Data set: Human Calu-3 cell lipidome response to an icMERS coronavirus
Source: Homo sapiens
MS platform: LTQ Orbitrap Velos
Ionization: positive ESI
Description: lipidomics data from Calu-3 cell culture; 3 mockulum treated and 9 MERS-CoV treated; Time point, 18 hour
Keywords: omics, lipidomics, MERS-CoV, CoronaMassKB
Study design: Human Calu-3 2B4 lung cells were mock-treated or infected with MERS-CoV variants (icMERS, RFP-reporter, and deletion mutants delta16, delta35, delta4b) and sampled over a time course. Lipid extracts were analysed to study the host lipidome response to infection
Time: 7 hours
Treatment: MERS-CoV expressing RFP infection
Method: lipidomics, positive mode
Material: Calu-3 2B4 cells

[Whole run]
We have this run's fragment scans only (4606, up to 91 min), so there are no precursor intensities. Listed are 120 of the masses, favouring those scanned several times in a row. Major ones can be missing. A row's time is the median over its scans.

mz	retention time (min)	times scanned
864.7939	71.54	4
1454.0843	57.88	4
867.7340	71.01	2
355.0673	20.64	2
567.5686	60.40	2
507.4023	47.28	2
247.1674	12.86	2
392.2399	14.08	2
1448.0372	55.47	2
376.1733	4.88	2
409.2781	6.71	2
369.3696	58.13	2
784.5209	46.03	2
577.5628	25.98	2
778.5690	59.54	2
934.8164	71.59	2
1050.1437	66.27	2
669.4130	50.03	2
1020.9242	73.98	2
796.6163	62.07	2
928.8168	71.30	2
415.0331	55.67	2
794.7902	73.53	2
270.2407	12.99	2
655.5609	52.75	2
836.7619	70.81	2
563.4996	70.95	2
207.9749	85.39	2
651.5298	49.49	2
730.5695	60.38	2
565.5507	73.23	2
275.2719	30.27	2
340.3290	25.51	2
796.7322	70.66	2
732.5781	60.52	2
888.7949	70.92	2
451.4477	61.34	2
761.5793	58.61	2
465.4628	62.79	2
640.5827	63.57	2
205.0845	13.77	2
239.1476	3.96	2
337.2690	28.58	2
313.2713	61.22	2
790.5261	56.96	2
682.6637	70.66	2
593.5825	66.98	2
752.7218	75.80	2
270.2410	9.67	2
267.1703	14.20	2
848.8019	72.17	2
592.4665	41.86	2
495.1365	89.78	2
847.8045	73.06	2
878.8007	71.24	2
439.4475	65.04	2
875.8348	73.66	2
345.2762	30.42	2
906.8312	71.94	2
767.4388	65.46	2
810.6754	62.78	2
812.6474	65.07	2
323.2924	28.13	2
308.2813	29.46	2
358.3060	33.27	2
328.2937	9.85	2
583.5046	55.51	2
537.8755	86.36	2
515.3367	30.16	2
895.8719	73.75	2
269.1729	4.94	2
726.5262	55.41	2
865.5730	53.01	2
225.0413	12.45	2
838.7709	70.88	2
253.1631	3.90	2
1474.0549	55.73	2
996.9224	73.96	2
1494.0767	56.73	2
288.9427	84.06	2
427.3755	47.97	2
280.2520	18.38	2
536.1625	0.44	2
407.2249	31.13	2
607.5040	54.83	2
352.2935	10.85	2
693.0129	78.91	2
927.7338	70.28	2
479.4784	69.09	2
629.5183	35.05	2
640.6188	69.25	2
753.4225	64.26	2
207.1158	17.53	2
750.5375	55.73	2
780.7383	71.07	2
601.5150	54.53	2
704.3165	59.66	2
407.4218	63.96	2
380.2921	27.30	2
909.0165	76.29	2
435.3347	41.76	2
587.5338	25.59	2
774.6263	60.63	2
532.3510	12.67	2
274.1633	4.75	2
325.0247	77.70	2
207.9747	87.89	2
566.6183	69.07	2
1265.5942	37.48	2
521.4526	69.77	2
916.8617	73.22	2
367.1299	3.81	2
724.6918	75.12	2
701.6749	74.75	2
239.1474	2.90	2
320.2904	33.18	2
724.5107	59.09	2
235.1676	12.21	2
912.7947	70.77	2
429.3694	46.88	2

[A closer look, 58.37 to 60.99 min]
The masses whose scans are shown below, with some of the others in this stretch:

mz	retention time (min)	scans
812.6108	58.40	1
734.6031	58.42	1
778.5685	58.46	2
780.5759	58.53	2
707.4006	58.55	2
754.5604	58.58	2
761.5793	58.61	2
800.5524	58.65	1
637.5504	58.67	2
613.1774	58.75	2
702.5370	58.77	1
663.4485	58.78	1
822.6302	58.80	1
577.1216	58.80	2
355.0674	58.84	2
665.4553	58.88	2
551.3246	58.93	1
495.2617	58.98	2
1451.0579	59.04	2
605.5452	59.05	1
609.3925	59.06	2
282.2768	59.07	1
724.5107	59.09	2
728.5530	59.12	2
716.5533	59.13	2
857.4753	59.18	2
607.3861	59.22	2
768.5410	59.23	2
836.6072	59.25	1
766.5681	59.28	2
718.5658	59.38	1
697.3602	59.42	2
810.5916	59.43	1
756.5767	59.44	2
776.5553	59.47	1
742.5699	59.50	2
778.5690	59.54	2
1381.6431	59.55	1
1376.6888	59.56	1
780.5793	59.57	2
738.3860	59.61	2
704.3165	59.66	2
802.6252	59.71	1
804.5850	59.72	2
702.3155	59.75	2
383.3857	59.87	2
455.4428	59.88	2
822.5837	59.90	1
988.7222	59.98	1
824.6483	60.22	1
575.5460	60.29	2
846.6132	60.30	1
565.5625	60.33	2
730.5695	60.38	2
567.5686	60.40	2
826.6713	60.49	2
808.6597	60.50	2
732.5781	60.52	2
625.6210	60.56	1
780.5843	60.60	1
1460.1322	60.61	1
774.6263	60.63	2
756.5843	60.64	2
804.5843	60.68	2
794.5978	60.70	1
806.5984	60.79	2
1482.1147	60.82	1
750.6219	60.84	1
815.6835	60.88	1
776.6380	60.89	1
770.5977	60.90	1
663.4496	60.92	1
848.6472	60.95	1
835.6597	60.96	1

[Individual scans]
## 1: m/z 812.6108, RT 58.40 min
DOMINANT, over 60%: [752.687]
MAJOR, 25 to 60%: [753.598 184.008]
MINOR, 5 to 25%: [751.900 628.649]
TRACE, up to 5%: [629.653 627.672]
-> The ion is C46H87NO8P+. This scan alone may not settle the call. Some main peaks are unassigned, so the spectrum may be mixed.

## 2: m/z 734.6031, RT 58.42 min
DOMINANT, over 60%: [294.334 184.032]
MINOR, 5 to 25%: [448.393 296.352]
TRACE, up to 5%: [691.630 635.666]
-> Ion formula probably C41H85NO7P+. This scan alone may not settle the call.

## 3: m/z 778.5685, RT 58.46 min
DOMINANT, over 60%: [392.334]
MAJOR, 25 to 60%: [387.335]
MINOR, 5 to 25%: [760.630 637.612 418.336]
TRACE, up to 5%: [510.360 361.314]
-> The ion is C45H81NO7P+. This scan alone may not settle the call.

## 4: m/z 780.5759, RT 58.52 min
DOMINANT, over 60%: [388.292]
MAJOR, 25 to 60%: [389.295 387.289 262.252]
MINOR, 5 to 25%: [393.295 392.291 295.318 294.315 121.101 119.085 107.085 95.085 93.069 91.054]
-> Ion formula probably C45H81NO7P+. Class: Glycerophospholipids. What was isolated is the M+2 isotope of that ion.

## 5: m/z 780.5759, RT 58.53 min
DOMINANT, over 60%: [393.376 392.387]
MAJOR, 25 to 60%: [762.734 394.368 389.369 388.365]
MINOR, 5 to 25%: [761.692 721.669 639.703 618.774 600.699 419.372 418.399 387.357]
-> The ion is C45H81NO7P+. What was isolated is the M+2 isotope of that ion.

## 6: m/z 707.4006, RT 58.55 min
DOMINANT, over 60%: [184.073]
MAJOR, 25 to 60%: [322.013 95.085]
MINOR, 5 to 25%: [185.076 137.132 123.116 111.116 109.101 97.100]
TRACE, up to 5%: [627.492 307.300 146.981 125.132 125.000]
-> Low-mass fragments fit 137.132 C10H17+, 123.116 C9H15+, 111.116 C8H15+, 109.101 C8H13+, 97.100 C7H13+, 95.085 C7H11+. Ranked ion formulas (unconfirmed): C44H55N2O6+ 0.14.

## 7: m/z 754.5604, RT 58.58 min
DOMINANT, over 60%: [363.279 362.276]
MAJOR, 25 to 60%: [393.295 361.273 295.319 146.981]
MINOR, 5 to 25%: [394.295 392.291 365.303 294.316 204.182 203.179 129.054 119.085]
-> Low-mass fragments fit 129.054 C6H9O3+, 119.085 C9H11+.

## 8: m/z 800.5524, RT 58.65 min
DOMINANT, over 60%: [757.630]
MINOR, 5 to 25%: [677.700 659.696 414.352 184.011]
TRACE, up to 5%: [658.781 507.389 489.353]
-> Ion formula probably C45H80NNaO7P+. This scan alone may not settle the call. Some main peaks are unassigned, so the spectrum may be mixed.

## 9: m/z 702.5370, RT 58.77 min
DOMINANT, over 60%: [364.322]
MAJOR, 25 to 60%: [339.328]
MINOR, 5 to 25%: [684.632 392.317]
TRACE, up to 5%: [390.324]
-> Ion formula probably C39H77NO7P+. This scan alone may not settle the call.

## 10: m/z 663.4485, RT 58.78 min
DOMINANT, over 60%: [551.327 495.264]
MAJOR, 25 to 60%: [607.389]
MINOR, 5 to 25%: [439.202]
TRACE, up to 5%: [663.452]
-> [M+H]+ of C42H63O4P; probably Tris(2,4-di-tert-butylphenyl)phosphate, CC(C)(C)c1ccc(OP(=O)(Oc2ccc(C(C)(C)C)cc2C(C)(C)C)Oc2ccc(C(C)(C)C)cc2C(C)(C)C)c(C(C)(C)C)c1 or a near isomer. Class: Organic phosphoric acids and derivatives.
Fragment ions: 439.202 C26H32O4P+ | 495.264 C30H40O4P+ | 551.327 C34H48O4P+ | 607.389 C38H56O4P+ (C4H8 lost) | 663.452 precursor
Possible structures for C42H63O4P [M+H]+ (probability): 0.40 Tris(2,4-di-tert-butylphenyl)phosphate, CC(C)(C)c1ccc(OP(=O)(Oc2ccc(C(C)(C)C)cc2C(C)(C)C)Oc2ccc(C(C)(C)C)cc2C(C)(C)C)c(C(C)(C)C)c1 | 0.04 tris(3,5-ditert-butylphenyl) phosphate, CC(C)(C)c1cc(OP(=O)(Oc2cc(C(C)(C)C)cc(C(C)(C)C)c2)Oc2cc(C(C)(C)C)cc(C(C)(C)C)c2)cc(C(C)(C)C)c1 | 0.56 something else

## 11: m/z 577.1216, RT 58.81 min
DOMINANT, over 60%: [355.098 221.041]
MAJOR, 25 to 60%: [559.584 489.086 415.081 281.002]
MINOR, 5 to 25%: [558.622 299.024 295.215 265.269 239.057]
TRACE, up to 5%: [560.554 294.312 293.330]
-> Reads as siloxane background ion. This scan alone may not settle the call.

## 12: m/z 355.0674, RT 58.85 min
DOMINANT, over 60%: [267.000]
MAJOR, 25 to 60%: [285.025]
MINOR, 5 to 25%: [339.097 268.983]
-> Reads as siloxane background ion. This scan alone may not settle the call.

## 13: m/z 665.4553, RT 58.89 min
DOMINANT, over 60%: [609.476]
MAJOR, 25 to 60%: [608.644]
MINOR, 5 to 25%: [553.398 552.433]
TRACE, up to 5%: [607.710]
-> Ion formula probably C42H64O4P+. What was isolated is the M+2 isotope of that ion.

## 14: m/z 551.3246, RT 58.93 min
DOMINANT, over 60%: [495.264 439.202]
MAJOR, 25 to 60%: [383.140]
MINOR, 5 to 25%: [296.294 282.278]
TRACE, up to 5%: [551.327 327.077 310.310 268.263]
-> [M+H]+ of C34H47O4P; best candidate, uncertain: bis(2,4-ditert-butylphenyl) phenyl phosphate, CC(C)(C)c1ccc(OP(=O)(Oc2ccccc2)Oc2ccc(C(C)(C)C)cc2C(C)(C)C)c(C(C)(C)C)c1. Class: Organic phosphoric acids and derivatives.
Fragment ions: 327.077 C18H16O4P+ | 383.140 C22H24O4P+ | 439.202 C26H32O4P+ | 495.264 C30H40O4P+ (C4H8 lost) | 551.327 precursor
Possible structures for C34H47O4P [M+H]+ (probability): 0.55 bis(2,4-ditert-butylphenyl) phenyl phosphate, CC(C)(C)c1ccc(OP(=O)(Oc2ccccc2)Oc2ccc(C(C)(C)C)cc2C(C)(C)C)c(C(C)(C)C)c1 | 0.45 something else

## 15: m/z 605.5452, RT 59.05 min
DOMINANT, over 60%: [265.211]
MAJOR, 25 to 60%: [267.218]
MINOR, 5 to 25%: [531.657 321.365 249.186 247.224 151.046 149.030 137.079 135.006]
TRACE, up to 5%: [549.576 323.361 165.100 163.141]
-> Ion formula probably C39H73O4+.

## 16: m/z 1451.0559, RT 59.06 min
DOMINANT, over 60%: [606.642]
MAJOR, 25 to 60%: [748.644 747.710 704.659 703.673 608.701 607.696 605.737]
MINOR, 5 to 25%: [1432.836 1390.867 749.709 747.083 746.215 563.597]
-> Ion formula probably C79H154NO17P2+. This scan alone may not settle the call. Some main peaks are unassigned, so the spectrum may be mixed.

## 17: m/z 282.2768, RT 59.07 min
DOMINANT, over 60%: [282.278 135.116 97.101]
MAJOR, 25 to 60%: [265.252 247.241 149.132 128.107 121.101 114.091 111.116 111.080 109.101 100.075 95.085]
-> A weak lead: FA 18:1 amide, C18H35NO, [M+H]+.
Fragment ions: 95.085 C7H11+ | 97.101 C7H13+ | 100.075 C5H10NO+ | 109.101 C8H13+ | 111.080 C7H11O+ | 111.116 C8H15+ | 114.091 C6H12NO+ | 121.101 C9H13+ | 128.107 C7H14NO+ | 135.116 C10H15+ | 149.132 C11H17+ | 247.241 C18H31+ (H2O + NH3 lost) | 265.252 C18H33O+ (NH3 lost) | 282.278 precursor

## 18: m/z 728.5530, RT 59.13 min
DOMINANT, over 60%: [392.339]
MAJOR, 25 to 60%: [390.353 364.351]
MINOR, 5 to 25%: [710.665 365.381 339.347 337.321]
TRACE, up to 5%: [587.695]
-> Ion formula probably C41H79NO7P+. This scan alone may not settle the call.

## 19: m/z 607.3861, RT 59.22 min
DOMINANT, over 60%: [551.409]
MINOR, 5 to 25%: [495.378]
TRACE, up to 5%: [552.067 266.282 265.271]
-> Ion formula probably C38H56O4P+. This scan alone may not settle the call.

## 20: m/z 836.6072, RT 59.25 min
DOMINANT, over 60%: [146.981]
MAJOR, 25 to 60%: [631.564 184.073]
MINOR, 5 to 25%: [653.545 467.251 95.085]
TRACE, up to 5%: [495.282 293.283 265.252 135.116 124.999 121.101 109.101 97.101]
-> C46H88NNaO8P+; most likely C46H88NO8P as [M+Na]+. No structure assigned. Class: Glycerophospholipids. This scan alone may not settle the call.
Fragment ions: 95.085 C7H11+ | 109.101 C8H13+ | 146.981 C2H5NaO4P+ | 467.251 C23H41NaO6P+

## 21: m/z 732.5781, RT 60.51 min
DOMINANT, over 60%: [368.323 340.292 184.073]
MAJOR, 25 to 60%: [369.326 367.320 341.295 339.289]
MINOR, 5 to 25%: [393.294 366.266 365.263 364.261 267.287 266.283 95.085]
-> Low-mass fragments fit 95.085 C7H11+.

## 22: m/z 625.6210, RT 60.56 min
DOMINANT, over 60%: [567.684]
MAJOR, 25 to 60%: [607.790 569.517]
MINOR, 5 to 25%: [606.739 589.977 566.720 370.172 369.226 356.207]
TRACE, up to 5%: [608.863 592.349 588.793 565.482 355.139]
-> Reads as inorganic or metal-containing ion.

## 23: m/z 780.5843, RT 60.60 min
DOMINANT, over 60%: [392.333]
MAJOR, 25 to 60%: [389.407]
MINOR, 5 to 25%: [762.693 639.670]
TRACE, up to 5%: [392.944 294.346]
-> The ion is C45H83NO7P+. This scan alone may not settle the call.

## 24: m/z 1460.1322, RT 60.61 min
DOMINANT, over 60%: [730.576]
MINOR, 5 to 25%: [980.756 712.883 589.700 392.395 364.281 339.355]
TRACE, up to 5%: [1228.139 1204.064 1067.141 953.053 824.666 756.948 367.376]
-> Ion formula probably C82H161N2O14P2+. Another ion of the same compound would help confirm this. Some main peaks are unassigned, so the spectrum may be mixed.

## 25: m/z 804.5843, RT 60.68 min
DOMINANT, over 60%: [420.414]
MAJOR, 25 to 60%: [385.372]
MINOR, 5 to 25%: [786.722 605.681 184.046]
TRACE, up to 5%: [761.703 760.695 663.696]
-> The ion is C47H83NO7P+. This scan alone may not settle the call. Some main peaks are unassigned, so the spectrum may be mixed.

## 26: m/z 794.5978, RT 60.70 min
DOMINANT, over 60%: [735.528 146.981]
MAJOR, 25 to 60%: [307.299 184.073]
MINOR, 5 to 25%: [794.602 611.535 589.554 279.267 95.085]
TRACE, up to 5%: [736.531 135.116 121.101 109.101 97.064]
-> A weak lead: PC O-36:2, C44H86NO7P, [M+Na]+.
Fragment ions: 95.085 C7H11+ | 121.101 C9H13+ | 135.116 C10H15+ | 146.981 C2H5NaO4P+ | 279.267 C19H35O+ | 307.299 C21H39O+ | 589.554 C39H73O3+ | 735.528 C41H77NaO7P+ (C3H9N lost) | 794.602 precursor

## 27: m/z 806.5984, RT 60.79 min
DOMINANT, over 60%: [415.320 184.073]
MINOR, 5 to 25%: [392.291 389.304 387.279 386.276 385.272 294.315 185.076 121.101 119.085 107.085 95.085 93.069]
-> Ion formula probably C47H85NO7P+.
Fragment ions: 93.069 C7H9+ | 95.085 C7H11+ | 107.085 C8H11+ | 119.085 C9H11+ | 121.101 C9H13+ | 184.073 C5H15NO4P+ | 294.315 C20H40N+ | 385.272 C25H37O3+ | 389.304 C25H41O3+ | 392.291 C20H43NO4P+ | 415.320 C27H43O3+

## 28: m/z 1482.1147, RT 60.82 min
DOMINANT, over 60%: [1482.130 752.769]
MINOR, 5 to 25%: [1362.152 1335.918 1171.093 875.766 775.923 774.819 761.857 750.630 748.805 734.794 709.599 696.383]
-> Ion formula probably C82H160N2NaO14P2+. Another ion of the same compound would help confirm this. Some main peaks are unassigned, so the spectrum may be mixed.

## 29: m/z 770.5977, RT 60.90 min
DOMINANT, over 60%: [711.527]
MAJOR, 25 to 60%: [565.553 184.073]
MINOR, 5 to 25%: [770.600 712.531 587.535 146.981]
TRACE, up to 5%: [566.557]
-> Ion formula probably C42H86NNaO7P+. Class: Glycerophospholipids.
Fragment ions: 146.981 C2H5NaO4P+ | 565.553 C37H73O3+ | 587.535 C37H72NaO3+ | 711.527 C39H77NaO7P+ (C3H9N lost) | 770.600 precursor

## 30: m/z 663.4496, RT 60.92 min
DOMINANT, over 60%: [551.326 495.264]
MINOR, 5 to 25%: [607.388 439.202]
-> [M+H]+ of C42H63O4P; probably Tris(2,4-di-tert-butylphenyl)phosphate, CC(C)(C)c1ccc(OP(=O)(Oc2ccc(C(C)(C)C)cc2C(C)(C)C)Oc2ccc(C(C)(C)C)cc2C(C)(C)C)c(C(C)(C)C)c1 or a near isomer. Class: Organic phosphoric acids and derivatives.
Fragment ions: 439.202 C26H32O4P+ | 495.264 C30H40O4P+ | 551.326 C34H48O4P+ | 607.388 C38H56O4P+ (C4H8 lost)
Possible structures for C42H63O4P [M+H]+ (probability): 0.40 Tris(2,4-di-tert-butylphenyl)phosphate, CC(C)(C)c1ccc(OP(=O)(Oc2ccc(C(C)(C)C)cc2C(C)(C)C)Oc2ccc(C(C)(C)C)cc2C(C)(C)C)c(C(C)(C)C)c1 | 0.04 tris(3,5-ditert-butylphenyl) phosphate, CC(C)(C)c1cc(OP(=O)(Oc2cc(C(C)(C)C)cc(C(C)(C)C)c2)Oc2cc(C(C)(C)C)cc(C(C)(C)C)c2)cc(C(C)(C)C)c1 | 0.56 something else

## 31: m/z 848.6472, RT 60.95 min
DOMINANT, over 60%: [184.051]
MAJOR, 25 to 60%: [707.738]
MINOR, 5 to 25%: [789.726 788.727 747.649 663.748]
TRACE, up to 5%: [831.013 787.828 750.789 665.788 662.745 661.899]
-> C50H91NO7P+; most likely C50H90NO7P as [M+H]+. No structure assigned. This scan alone may not settle the call.

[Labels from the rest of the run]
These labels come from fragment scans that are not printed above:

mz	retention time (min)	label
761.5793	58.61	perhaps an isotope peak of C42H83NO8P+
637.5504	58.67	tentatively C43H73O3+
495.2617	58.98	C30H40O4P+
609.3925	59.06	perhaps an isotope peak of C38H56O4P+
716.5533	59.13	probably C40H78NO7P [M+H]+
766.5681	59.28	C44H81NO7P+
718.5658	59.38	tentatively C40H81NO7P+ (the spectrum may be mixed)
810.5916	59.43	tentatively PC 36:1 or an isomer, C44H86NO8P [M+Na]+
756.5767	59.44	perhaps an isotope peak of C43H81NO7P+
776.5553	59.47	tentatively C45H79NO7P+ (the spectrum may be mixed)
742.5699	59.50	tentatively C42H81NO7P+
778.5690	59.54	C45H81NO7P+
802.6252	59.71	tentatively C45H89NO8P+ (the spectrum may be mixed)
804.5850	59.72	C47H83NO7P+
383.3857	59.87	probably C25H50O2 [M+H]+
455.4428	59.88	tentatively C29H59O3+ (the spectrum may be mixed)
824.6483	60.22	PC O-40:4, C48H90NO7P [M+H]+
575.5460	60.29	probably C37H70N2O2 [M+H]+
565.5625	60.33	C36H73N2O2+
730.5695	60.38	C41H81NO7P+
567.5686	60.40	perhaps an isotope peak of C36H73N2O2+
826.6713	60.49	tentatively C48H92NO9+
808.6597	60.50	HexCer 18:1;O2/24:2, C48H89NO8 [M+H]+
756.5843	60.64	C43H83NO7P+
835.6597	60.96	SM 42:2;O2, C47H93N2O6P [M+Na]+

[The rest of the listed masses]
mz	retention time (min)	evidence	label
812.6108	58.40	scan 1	probably C46H87NO8P+ (the spectrum may be mixed)
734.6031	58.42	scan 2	tentatively C41H85NO7P+
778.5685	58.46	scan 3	probably C45H81NO7P+
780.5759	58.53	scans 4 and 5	perhaps an isotope peak of C45H81NO7P+
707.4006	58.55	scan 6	unassigned
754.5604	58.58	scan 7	unassigned
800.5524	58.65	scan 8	tentatively C45H80NNaO7P+ (the spectrum may be mixed)
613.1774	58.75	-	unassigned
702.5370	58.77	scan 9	tentatively C39H77NO7P+
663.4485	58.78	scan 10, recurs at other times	likely Tris(2,4-di-tert-butylphenyl)phosphate or an isomer, C42H63O4P [M+H]+, usually a lab contaminant (perhaps background, or a peak's tail)
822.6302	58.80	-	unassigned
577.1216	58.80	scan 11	probably a siloxane background ion
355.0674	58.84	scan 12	probably a siloxane background ion
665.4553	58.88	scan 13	perhaps an isotope peak of C42H64O4P+
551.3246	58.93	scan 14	tentatively bis(2,4-ditert-butylphenyl) phenyl phosphate, C34H47O4P [M+H]+, usually a lab contaminant
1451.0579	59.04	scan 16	tentatively C79H154NO17P2+ (the spectrum may be mixed)
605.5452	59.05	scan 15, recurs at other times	tentatively C39H73O4+ (perhaps background, or a peak's tail)
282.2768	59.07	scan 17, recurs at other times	tentatively FA 18:1 amide, C18H35NO [M+H]+, usually a lab contaminant (perhaps background, or a peak's tail)
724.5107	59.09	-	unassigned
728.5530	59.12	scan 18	tentatively C41H79NO7P+
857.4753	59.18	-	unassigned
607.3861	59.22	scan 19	tentatively C38H56O4P+
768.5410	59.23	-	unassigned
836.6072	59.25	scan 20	probably C46H88NO8P [M+Na]+
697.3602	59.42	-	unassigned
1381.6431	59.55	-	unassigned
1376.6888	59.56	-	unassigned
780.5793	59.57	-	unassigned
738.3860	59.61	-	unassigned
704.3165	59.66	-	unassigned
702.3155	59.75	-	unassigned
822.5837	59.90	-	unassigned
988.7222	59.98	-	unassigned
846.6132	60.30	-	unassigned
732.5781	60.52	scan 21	unassigned
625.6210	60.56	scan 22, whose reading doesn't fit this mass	unassigned
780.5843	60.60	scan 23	probably C45H83NO7P+
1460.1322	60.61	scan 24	tentatively C82H161N2O14P2+ (the spectrum may be mixed)
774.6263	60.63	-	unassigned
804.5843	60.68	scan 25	probably C47H83NO7P+ (the spectrum may be mixed)
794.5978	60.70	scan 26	tentatively PC O-36:2, C44H86NO7P [M+Na]+
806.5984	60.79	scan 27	tentatively C47H85NO7P+
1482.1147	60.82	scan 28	tentatively C82H160N2NaO14P2+ (the spectrum may be mixed)
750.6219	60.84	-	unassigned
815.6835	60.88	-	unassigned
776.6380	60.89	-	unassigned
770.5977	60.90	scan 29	tentatively C42H86NNaO7P+
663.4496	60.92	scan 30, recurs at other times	likely Tris(2,4-di-tert-butylphenyl)phosphate or an isomer, C42H63O4P [M+H]+, usually a lab contaminant (perhaps background, or a peak's tail)
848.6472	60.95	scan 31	probably C50H90NO7P [M+H]+